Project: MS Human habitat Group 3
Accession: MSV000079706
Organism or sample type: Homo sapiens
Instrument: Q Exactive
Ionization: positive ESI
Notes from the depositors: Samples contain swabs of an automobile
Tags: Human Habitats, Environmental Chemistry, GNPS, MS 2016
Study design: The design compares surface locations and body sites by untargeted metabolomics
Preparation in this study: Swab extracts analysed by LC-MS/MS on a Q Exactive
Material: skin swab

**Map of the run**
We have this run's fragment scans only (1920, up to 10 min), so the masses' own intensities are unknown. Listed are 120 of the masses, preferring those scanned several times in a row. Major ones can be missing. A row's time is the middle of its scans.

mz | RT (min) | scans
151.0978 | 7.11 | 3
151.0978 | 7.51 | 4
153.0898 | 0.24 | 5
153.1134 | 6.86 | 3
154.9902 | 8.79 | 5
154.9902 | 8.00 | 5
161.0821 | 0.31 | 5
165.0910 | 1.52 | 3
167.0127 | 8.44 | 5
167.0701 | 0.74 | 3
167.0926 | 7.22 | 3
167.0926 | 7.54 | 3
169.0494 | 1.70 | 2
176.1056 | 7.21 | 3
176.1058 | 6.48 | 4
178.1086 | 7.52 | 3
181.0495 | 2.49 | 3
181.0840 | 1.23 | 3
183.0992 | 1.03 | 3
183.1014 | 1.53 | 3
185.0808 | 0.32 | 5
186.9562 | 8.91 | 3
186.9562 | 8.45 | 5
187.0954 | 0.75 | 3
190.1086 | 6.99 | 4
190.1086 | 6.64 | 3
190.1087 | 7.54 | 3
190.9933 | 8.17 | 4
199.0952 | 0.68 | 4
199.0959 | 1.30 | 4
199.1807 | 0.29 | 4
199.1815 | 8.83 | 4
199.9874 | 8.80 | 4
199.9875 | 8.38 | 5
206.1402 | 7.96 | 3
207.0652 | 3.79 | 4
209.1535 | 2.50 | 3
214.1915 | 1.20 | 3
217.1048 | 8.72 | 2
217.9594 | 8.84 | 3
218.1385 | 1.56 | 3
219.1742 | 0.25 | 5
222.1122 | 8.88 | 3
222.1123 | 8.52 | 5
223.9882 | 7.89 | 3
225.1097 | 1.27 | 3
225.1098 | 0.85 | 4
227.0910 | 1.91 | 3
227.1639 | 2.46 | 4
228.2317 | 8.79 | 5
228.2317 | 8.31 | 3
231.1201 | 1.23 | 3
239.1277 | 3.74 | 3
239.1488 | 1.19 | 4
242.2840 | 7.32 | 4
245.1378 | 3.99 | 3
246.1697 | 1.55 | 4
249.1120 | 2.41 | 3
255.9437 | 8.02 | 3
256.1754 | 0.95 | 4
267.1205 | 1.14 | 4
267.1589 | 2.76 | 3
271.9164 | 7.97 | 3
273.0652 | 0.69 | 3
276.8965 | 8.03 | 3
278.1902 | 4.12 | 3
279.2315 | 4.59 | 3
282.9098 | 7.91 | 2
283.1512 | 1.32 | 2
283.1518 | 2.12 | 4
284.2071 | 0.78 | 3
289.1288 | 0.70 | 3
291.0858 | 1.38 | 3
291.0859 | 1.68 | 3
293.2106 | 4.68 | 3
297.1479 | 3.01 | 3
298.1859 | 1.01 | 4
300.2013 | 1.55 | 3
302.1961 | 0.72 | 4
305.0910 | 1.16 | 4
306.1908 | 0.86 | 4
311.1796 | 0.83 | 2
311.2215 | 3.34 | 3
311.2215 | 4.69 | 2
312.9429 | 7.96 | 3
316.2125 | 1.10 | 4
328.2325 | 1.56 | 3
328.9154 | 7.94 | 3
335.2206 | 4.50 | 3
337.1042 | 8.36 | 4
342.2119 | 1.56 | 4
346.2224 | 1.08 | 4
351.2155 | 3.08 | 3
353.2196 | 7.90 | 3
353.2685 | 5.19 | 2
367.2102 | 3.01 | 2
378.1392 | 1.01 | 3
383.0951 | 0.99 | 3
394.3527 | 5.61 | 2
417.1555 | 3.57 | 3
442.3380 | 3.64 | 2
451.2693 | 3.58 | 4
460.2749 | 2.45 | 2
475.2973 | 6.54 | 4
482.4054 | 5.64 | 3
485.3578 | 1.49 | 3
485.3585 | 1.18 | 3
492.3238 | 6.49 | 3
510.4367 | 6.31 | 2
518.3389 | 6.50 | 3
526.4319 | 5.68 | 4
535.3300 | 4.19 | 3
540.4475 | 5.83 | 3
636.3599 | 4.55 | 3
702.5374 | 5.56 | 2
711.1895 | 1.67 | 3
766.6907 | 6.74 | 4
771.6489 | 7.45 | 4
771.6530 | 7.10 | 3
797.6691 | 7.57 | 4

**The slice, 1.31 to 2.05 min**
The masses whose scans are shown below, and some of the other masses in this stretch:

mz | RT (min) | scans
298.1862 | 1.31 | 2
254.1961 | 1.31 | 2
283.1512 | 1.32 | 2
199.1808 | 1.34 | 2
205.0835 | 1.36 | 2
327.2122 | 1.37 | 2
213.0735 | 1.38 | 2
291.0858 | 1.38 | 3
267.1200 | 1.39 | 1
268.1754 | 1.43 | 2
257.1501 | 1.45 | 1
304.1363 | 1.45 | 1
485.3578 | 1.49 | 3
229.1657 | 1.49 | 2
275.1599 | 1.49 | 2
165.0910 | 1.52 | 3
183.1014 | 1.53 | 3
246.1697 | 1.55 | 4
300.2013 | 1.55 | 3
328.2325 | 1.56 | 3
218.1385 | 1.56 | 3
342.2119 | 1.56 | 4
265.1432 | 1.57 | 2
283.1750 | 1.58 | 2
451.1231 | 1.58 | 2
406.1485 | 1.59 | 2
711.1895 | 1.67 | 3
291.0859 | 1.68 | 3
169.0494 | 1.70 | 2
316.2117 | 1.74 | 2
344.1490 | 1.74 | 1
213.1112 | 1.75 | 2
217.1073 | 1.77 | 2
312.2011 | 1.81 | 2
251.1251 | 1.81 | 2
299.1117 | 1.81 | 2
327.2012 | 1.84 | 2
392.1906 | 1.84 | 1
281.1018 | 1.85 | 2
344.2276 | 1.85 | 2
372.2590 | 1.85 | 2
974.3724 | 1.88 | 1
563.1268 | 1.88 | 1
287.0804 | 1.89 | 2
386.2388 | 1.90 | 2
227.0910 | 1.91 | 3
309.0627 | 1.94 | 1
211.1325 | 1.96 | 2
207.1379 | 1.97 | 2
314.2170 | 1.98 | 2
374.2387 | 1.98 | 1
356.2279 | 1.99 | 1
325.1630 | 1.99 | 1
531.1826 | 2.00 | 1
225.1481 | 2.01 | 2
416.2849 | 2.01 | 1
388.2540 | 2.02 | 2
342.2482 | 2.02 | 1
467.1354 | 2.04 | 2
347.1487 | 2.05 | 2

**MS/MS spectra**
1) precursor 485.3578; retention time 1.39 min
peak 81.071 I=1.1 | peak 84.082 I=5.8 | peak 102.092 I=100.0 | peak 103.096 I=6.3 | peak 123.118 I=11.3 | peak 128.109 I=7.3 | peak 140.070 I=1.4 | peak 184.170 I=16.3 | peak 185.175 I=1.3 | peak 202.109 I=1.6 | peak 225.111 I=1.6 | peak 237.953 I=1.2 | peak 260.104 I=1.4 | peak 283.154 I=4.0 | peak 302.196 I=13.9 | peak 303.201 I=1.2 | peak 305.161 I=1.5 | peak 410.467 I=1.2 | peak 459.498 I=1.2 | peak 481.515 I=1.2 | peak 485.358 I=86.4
C26H49N2O6+; most likely C26H48N2O6 as [M+H]+. No structure assigned. This scan alone may not settle the call. Estimated probability 0.91.
Chance of each structure for C26H48N2O6 [M+H]+:
  0.44 CC1(C)CC(OC(=O)CCC(=O)OC2CC(C)(C)N(CCO)C(C)(C)C2)CC(C)(C)N1CCO
  0.05 CCON1C(C)(C)CC(OC(=O)CCC(=O)OC2CC(C)(C)N(OCC)C(C)(C)C2)CC1(C)C
  0.51 other
Peak formulas, by exact mass:
  102.092: C5H12NO+
  184.170: C11H22NO+
  302.196: C15H28NO5+
  485.358: precursor

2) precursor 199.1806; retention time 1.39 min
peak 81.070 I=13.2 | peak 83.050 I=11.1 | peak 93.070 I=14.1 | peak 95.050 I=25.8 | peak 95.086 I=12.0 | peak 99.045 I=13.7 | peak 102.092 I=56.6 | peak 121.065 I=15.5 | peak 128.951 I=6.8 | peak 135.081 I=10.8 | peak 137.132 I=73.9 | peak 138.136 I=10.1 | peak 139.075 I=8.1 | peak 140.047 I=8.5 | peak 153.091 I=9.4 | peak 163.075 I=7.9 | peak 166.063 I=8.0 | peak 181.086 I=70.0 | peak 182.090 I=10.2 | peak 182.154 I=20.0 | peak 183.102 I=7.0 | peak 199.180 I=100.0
C11H23N2O+; most likely C11H19NO as [M+NH4]+. No structure assigned. Estimated probability 0.82.
Peak formulas, by exact mass:
  81.070: C6H9+
  83.050: C5H7O+
  93.070: C7H9+
  95.050: C6H7O+
  95.086: C7H11+
  102.092: C5H12NO+ (loss of C6H11N)
  137.132: C10H17+ (loss of CH6N2O)
  182.154: C11H20NO+ (loss of NH3)
  199.180: precursor

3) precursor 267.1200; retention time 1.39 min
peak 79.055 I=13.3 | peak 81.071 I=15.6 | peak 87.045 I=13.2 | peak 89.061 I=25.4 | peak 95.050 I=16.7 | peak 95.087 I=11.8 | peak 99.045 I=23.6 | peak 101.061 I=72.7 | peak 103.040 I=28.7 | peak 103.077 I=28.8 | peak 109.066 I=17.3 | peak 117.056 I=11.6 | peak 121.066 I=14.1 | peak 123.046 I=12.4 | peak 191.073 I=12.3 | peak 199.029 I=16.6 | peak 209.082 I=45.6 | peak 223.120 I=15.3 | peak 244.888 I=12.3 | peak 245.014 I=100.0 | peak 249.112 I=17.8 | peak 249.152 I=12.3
Unassigned.

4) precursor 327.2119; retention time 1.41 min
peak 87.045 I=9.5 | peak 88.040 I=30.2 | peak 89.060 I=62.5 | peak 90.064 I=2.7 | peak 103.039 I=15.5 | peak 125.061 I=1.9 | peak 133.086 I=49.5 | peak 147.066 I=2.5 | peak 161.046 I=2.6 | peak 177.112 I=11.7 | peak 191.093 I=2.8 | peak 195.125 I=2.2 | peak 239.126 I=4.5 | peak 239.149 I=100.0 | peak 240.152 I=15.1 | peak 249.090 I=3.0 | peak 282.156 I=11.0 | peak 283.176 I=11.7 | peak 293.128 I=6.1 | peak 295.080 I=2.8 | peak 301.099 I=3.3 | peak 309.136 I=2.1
C13H31N2O7+; most likely C13H27NO7 as [M+NH4]+. No structure assigned. Estimated probability 0.80.
Peak formulas, by exact mass:
  88.040: C3H6NO2+
  89.060: C4H9O2+
  103.039: C4H7O3+
  177.112: C8H17O4+
  239.149: C10H23O6+ (loss of C3H8N2O)
  282.156: C11H24NO7+ (loss of C2H7N)
  283.176: C12H27O7+ (loss of CH4N2)

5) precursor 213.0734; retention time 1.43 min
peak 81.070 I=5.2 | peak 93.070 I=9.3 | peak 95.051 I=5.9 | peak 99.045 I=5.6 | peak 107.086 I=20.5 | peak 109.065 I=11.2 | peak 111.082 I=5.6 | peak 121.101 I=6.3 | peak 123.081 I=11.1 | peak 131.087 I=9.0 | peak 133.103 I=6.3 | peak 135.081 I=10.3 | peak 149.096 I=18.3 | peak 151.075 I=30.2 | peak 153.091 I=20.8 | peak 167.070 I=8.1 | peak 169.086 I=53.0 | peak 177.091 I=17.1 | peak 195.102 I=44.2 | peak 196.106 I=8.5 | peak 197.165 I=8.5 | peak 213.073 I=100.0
Tentative composition C8H14NaO5+. This ion alone may not settle the call.

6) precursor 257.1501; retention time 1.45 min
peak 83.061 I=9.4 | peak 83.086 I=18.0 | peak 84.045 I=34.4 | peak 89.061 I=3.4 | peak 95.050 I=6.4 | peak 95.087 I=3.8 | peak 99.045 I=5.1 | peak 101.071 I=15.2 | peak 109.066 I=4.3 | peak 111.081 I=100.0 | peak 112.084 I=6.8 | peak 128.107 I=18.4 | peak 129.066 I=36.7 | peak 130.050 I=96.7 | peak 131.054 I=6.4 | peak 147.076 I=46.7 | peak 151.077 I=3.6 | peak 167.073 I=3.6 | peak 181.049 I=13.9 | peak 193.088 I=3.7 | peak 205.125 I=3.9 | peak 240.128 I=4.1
Tentative composition C12H21N2O4+. Estimated probability 0.81.
Peak formulas, by exact mass:
  83.061: C4H7N2+
  83.086: C6H11+
  84.045: C4H6NO+
  95.050: C6H7O+
  101.071: C4H9N2O+
  111.081: C7H11O+
  128.107: C7H14NO+
  129.066: C5H9N2O2+
  130.050: C5H8NO3+
  147.076: C5H11N2O3+

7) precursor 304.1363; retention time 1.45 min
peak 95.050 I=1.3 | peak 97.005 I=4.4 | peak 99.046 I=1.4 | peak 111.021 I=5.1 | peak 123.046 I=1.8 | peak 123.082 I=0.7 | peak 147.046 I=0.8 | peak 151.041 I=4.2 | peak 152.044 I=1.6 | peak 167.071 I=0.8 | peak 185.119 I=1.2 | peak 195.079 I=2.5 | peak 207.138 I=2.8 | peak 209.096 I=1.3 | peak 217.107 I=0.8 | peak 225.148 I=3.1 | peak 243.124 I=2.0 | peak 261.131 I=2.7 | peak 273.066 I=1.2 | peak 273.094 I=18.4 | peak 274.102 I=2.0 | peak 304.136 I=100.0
[M+Na]+ of C11H23NO7; best candidate, uncertain: NC(=O)OCCOCCOCCOCCOCCO. This ion alone may not settle the call. Estimated probability 0.61.
Peak formulas, by exact mass:
  167.071: C9H11O3+
  217.107: C10H17O5+
  261.131: C10H22NaO6+ (loss of HNCO)
  273.094: C10H18NaO7+ (loss of CH5N)
  304.136: precursor

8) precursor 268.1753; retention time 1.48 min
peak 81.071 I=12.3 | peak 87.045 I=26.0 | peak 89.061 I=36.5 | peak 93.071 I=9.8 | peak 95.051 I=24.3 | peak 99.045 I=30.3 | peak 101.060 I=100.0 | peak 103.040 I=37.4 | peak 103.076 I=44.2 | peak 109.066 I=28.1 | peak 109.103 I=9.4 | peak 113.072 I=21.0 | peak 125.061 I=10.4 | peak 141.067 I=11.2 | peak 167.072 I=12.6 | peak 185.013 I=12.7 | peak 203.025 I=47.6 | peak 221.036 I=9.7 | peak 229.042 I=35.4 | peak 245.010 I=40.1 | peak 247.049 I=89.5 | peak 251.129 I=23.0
Tentative composition C11H26NO6+. This scan alone may not settle the call.

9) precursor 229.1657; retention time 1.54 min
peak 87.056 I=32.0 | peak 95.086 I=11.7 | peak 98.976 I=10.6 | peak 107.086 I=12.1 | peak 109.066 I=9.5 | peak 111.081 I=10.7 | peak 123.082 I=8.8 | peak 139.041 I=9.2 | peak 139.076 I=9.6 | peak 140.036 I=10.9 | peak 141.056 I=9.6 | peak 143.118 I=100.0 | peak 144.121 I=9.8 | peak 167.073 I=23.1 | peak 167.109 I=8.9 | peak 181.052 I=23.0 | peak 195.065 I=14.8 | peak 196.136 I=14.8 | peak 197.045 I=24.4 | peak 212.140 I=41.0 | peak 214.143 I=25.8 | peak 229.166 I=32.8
C10H21N4O2+; most likely C10H20N4O2 as [M+H]+. No structure assigned. This scan alone may not settle the call. Estimated probability 0.75.
Chance of each structure for C10H20N4O2 [M+H]+:
  0.15 NCCCCCCNC(=O)N1CCNC1=O (in silico)
  0.04 O=C1NCCCCCCNC(=O)NCCN1 (in silico)
  0.81 other
Peak formulas, by exact mass:
  87.056: C3H7N2O+
  95.086: C7H11+
  107.086: C8H11+
  111.081: C7H11O+
  139.076: C8H11O2+ (loss of C2H10N4)
  143.118: C7H15N2O+ (loss of C3H6N2O)
  212.140: C10H18N3O2+ (loss of NH3)
  229.166: precursor

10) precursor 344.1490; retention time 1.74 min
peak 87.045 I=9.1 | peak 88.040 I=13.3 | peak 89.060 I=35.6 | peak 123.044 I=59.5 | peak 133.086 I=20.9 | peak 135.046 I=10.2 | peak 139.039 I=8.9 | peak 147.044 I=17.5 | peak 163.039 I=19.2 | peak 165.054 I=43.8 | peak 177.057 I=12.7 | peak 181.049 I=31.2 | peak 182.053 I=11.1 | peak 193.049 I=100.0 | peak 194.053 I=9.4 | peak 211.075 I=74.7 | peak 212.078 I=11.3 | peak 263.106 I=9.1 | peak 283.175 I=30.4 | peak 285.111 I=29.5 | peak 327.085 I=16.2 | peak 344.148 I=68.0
Reads as calcium adduct ion (CaC13H26N3O5+). Estimated probability 0.60.

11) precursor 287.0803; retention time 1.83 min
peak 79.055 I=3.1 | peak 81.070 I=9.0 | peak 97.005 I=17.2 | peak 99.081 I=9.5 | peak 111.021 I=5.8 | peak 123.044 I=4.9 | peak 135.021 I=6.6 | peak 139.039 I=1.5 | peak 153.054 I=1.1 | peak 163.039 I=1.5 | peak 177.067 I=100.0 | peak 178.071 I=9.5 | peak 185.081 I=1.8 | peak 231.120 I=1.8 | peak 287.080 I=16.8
Likely CCC1(COP(C)(=O)OC)COP(C)(=O)OC1 (C9H20O6P2, [M+H]+). Estimated probability 0.77. Likely class: Organooxygen compounds.
Chance of each structure for C9H20O6P2 [M+H]+:
  0.77 CCC1(COP(C)(=O)OC)COP(C)(=O)OC1
  0.23 other
Peak formulas, by exact mass:
  81.070: C6H9+
  97.005: CH6O3P+
  99.081: C6H11O+
  111.021: C2H8O3P+
  123.044: C7H7O2+
  135.021: C4H8O3P+
  177.067: C7H14O3P+
  287.080: precursor

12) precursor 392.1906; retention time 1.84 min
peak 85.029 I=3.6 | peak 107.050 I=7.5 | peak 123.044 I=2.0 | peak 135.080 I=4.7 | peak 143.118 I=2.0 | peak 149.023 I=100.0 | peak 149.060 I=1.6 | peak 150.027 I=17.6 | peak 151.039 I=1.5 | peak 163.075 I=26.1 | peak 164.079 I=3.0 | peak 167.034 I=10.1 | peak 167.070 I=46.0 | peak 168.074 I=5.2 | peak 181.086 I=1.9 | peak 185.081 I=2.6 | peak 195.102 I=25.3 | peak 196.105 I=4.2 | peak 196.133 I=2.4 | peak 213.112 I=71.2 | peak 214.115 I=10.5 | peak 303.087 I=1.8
Tentatively Dihydrosyringin, COc1cc(CCCO)cc(OC)c1OC1OC(CO)C(O)C(O)C1O or a related isomer (C17H26O9, [M+NH4]+). Estimated probability 0.62. Likely class: Organooxygen compounds.
Peak formulas, by exact mass:
  107.050: C7H7O+
  135.080: C9H11O+
  149.023: C8H5O3+
  163.075: C10H11O2+
  167.034: C8H7O4+
  167.070: C9H11O3+
  195.102: C11H15O3+
  213.112: C11H17O4+

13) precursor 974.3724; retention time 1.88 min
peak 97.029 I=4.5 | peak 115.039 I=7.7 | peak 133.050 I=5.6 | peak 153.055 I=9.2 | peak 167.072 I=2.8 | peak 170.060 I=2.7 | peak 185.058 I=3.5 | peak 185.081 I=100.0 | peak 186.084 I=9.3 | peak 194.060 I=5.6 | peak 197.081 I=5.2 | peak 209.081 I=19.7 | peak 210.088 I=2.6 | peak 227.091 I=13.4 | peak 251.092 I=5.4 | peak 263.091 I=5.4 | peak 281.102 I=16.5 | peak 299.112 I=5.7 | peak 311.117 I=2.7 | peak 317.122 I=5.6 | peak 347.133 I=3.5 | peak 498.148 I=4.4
Tentative composition C40H64NO26+. Estimated probability 0.67.
Peak formulas, by exact mass:
  97.029: C5H5O2+
  115.039: C5H7O3+
  133.050: C5H9O4+
  153.055: C8H9O3+
  185.081: C9H13O4+
  194.060: C13H8NO+
  197.081: C10H13O4+
  209.081: C11H13O4+
  227.091: C11H15O5+
  251.092: C13H15O5+
  263.091: C14H15O5+
  281.102: C14H17O6+
  299.112: C14H19O7+
  317.122: C14H21O8+

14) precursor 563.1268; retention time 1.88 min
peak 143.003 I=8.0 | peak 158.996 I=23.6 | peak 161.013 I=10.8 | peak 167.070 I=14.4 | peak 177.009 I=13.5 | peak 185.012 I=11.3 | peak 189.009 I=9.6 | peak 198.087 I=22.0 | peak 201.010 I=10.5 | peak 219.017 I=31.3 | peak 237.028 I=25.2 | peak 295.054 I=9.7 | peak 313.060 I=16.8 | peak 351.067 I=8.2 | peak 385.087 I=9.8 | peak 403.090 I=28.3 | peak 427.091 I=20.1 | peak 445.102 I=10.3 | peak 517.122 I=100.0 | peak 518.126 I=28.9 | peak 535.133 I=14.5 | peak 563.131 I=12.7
Precursor loses CO to 535.133, CH2O2 to 517.122.

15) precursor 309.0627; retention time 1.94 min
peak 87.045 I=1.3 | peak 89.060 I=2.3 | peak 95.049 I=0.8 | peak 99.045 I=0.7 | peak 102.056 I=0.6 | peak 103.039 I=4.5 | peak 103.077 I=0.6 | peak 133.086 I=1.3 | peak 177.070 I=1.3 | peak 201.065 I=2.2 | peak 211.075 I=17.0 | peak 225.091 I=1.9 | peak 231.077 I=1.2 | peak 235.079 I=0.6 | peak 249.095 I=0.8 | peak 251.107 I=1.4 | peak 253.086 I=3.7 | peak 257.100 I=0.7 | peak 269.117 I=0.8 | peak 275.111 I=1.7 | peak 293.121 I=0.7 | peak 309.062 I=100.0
Appears at about the same time as scan 11, and the two masses fit one molecule, C9H20O6P2, as [M+H]+ there and [M+Na]+ here. So this ion is probably C9H20NaO6P2+.

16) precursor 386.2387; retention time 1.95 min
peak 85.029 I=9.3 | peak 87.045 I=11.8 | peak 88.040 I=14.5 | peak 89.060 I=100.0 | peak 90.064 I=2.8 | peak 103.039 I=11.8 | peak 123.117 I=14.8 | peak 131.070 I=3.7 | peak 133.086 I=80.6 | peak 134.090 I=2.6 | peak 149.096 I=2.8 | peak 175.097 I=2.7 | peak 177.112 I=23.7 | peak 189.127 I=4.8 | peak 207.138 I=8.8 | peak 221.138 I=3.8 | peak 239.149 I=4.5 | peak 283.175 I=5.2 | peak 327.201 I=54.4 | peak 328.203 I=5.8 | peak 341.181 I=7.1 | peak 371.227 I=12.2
C16H36NO9+; most likely C16H32O9 as [M+NH4]+. No structure assigned. This scan alone may not settle the call. Estimated probability 0.84.
Chance of each structure for C16H32O9 [M+NH4]+:
  0.11 CCOC(=O)COCCOCCOCCOCCOCCOCCO
  0.89 other
Peak formulas, by exact mass:
  85.029: C4H5O2+
  87.045: C4H7O2+
  89.060: C4H9O2+
  103.039: C4H7O3+
  123.117: C9H15+
  177.112: C8H17O4+
  189.127: C13H17O+
  207.138: C13H19O2+
  239.149: C10H23O6+
  283.175: C12H27O7+
  327.201: C14H31O8+ (loss of C2H5NO)
  341.181: C14H29O9+ (loss of C2H7N)

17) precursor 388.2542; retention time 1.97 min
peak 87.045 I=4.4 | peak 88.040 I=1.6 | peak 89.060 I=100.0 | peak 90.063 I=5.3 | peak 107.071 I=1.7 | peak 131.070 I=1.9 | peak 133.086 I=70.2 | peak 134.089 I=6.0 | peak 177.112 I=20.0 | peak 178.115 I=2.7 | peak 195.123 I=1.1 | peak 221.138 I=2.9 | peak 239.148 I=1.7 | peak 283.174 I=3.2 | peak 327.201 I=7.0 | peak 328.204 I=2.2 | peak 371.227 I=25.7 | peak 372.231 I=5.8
Likely Octaethylene glycol, OCCOCCOCCOCCOCCOCCOCCOCCO (C16H34O9, [M+NH4]+). Estimated probability 0.90. Likely class: Organooxygen compounds.
Chance of each structure for C16H34O9 [M+NH4]+:
  0.90 Octaethylene glycol, OCCOCCOCCOCCOCCOCCOCCOCCO
  0.10 other
Peak formulas, by exact mass:
  87.045: C4H7O2+
  89.060: C4H9O2+
  177.112: C8H17O4+
  327.201: C14H31O8+ (loss of C2H7NO)
  371.227: C16H35O9+ (loss of NH3)

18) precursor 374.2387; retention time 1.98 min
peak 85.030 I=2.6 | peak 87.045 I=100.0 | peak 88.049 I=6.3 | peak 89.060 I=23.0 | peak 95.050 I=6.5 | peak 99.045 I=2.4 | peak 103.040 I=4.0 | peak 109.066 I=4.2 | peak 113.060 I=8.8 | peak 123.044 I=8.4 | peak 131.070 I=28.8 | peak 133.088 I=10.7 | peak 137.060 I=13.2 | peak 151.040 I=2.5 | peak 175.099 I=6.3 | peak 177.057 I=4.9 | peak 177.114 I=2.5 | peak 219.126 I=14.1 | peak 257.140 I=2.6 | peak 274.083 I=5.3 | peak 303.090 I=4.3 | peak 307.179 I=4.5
Tentative composition C15H36NO9+. Estimated probability 0.66.
Chance of each structure for C15H32O9 [M+NH4]+:
  0.41 COC(O)COCCOCCOCCOCCOCCOCCO
  0.59 other
Peak formulas, by exact mass:
  87.045: C4H7O2+
  89.060: C4H9O2+
  103.040: C4H7O3+
  113.060: C6H9O2+
  123.044: C7H7O2+
  131.070: C6H11O3+
  137.060: C8H9O2+

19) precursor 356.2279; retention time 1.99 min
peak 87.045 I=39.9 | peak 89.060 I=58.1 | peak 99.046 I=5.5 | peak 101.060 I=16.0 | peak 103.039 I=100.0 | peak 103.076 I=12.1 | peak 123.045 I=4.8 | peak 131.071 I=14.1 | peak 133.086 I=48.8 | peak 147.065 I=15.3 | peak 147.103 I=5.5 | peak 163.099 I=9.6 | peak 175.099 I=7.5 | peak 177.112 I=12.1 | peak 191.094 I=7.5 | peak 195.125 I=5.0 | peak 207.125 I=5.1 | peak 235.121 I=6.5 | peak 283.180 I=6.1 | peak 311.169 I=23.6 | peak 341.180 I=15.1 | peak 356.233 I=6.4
C15H34NO8+; most likely C15H30O8 as [M+NH4]+. No structure assigned. Estimated probability 0.81.
Peak formulas, by exact mass:
  87.045: C4H7O2+
  89.060: C4H9O2+
  101.060: C5H9O2+
  103.039: C4H7O3+
  103.076: C5H11O2+
  131.071: C6H11O3+
  147.065: C6H11O4+
  177.112: C8H17O4+
  311.169: C13H27O8+ (loss of C2H7N)

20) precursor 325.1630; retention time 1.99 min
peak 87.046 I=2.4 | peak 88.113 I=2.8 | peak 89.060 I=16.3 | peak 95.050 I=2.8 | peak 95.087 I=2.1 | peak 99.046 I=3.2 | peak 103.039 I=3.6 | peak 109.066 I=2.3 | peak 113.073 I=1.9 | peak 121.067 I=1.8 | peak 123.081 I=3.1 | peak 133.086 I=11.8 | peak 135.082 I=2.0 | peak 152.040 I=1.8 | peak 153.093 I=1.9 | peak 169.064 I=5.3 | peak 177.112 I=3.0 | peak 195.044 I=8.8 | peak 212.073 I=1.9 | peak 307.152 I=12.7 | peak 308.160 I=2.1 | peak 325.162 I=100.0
C15H26NaO6+; most likely C15H26O6 as [M+Na]+. No structure assigned. This scan alone may not settle the call. Estimated probability 0.74.
Peak formulas, by exact mass:
  89.060: C4H9O2+
  95.050: C6H7O+
  103.039: C4H7O3+
  123.081: C8H11O+
  177.112: C8H17O4+
  307.152: C15H24NaO5+ (loss of H2O)
  325.162: precursor

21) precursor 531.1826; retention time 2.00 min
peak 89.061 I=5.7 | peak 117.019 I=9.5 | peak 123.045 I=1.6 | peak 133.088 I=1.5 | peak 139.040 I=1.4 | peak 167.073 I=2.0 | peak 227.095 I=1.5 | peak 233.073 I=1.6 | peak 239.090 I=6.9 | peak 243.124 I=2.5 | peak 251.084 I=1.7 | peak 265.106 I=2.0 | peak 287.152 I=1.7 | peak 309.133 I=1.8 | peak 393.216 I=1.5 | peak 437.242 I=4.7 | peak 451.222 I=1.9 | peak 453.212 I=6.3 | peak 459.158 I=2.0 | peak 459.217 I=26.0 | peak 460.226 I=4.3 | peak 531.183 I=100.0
The ion is C25H32NaO11+. This ion alone may not settle the call.

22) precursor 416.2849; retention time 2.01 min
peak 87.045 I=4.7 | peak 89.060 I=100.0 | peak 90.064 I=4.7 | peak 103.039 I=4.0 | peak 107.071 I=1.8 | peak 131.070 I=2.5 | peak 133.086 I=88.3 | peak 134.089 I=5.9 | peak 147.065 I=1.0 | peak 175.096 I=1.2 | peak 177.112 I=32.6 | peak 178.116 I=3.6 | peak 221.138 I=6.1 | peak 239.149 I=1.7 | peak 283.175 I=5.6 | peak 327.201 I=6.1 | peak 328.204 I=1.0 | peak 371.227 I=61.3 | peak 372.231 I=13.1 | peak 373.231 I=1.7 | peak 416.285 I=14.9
C18H42NO9+; most likely C18H38O9 as [M+NH4]+. No structure assigned. Estimated probability 0.84.
Chance of each structure for C18H38O9 [M+NH4]+:
  0.41 3,6,9,12,15,18,21,24-octaoxahexacosan-1-ol, CCOCCOCCOCCOCCOCCOCCOCCOCCO
  0.59 other
Peak formulas, by exact mass:
  87.045: C4H7O2+
  89.060: C4H9O2+
  177.112: C8H17O4+
  221.138: C10H21O5+
  283.175: C12H27O7+
  327.201: C14H31O8+ (loss of C4H11NO)
  371.227: C16H35O9+ (loss of C2H7N)
  416.285: precursor

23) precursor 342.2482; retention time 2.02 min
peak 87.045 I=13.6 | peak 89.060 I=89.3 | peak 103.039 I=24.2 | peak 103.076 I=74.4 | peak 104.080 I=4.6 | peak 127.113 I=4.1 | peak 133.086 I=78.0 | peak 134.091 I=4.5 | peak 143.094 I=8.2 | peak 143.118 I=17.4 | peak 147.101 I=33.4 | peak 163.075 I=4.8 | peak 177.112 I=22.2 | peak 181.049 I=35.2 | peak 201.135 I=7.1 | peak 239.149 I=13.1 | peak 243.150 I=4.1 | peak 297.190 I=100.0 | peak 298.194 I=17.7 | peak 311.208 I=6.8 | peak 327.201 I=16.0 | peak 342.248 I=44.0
C15H36NO7+; most likely C15H32O7 as [M+NH4]+. No structure assigned. This scan alone may not settle the call. Estimated probability 0.75.
Peak formulas, by exact mass:
  87.045: C4H7O2+
  89.060: C4H9O2+
  103.039: C4H7O3+
  103.076: C5H11O2+
  147.101: C7H15O3+
  163.075: C10H11O2+
  177.112: C8H17O4+
  239.149: C10H23O6+
  297.190: C13H29O7+ (loss of C2H7N)
  311.208: C14H31O7+ (loss of CH5N)
  342.248: precursor

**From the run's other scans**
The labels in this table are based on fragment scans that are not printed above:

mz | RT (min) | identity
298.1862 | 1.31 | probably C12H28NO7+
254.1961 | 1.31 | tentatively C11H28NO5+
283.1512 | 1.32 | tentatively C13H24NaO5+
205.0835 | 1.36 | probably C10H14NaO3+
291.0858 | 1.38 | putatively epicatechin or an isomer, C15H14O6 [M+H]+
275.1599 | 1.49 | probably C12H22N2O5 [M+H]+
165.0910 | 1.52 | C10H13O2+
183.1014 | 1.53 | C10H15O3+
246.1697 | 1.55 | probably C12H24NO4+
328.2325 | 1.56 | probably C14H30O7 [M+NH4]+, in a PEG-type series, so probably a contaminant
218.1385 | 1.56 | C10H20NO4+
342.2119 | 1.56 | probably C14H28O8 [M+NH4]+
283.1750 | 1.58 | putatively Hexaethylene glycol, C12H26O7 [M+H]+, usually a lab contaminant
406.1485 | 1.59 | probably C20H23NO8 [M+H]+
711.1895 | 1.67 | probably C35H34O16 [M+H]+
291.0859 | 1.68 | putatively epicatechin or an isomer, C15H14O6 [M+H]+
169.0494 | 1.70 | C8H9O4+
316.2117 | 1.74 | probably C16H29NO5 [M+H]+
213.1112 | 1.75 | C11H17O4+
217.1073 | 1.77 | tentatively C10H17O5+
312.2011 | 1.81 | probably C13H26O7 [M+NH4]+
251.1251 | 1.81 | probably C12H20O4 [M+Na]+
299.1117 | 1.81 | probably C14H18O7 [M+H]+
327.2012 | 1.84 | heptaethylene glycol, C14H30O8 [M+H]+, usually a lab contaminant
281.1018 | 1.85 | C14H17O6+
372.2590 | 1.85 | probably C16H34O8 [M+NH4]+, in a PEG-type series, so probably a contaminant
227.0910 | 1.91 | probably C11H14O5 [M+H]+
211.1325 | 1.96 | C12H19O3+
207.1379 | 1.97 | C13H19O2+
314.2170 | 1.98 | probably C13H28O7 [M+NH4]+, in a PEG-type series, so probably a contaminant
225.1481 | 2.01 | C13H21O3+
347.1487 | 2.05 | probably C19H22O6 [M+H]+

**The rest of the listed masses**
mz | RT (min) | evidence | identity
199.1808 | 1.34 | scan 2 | probably C11H19NO [M+NH4]+
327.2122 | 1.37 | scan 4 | probably C13H27NO7 [M+NH4]+
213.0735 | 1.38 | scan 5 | tentatively C8H14NaO5+
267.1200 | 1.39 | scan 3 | unassigned
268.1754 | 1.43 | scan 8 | tentatively C11H26NO6+
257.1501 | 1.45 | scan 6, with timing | probably [M+H-H2O]+ of the molecule that gives 275.1599 (C12H22N2O5)
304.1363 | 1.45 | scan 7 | tentatively NC(=O)OCCOCCOCCOCCOCCO, C11H23NO7 [M+Na]+, usually a lab contaminant
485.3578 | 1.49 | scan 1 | probably C26H48N2O6 [M+H]+
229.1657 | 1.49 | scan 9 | probably C10H20N4O2 [M+H]+
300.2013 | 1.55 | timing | probably [M+NH4]+ of the molecule that gives 283.1750 (putatively Hexaethylene glycol), usually a lab contaminant
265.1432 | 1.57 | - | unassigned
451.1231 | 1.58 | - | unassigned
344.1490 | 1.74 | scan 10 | probably a calcium adduct ion
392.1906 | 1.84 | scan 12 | tentatively Dihydrosyringin or an isomer, C17H26O9 [M+NH4]+
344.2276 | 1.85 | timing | probably [M+NH4]+ of the molecule that gives 327.2012 (heptaethylene glycol), usually a lab contaminant
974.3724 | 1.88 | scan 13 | tentatively C40H64NO26+
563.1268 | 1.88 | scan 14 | unassigned
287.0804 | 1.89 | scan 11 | likely CCC1(COP(C)(=O)OC)COP(C)(=O)OC1, C9H20O6P2 [M+H]+, usually a lab contaminant
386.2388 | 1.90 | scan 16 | probably C16H32O9 [M+NH4]+
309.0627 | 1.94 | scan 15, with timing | probably [M+Na]+ of the molecule that gives 287.0804 (likely CCC1(COP(C)(=O)OC)COP(C)(=O)OC1), usually a lab contaminant
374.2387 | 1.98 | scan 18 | tentatively C15H36NO9+
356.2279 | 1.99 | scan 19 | probably C15H30O8 [M+NH4]+
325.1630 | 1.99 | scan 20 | probably C15H26O6 [M+Na]+
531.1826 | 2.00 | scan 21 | probably C25H32NaO11+
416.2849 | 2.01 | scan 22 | probably C18H38O9 [M+NH4]+, in a PEG-type series, so probably a contaminant
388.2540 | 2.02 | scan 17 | likely Octaethylene glycol, C16H34O9 [M+NH4]+, usually a lab contaminant
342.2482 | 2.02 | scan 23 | probably C15H32O7 [M+NH4]+, in a PEG-type series, so probably a contaminant
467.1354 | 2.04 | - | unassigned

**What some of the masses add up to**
- At 1.49 min, 2 masses probably come from one molecule, C12H22N2O5: 275.1599 [M+H]+ and 257.1501 [M+H-H2O]+.
- At 1.58 min, 2 masses probably come from one molecule, putatively Hexaethylene glycol (C12H26O7), usually a lab contaminant: 283.1750 [M+H]+ and 300.2013 [M+NH4]+.
- At 1.84 min, 2 masses probably come from one molecule, heptaethylene glycol (C14H30O8), usually a lab contaminant: 327.2012 [M+H]+ and 344.2276 [M+NH4]+.
- At 1.89 min, 2 masses probably come from one molecule, likely CCC1(COP(C)(=O)OC)COP(C)(=O)OC1 (C9H20O6P2), usually a lab contaminant: 287.0804 [M+H]+ and 309.0627 [M+Na]+.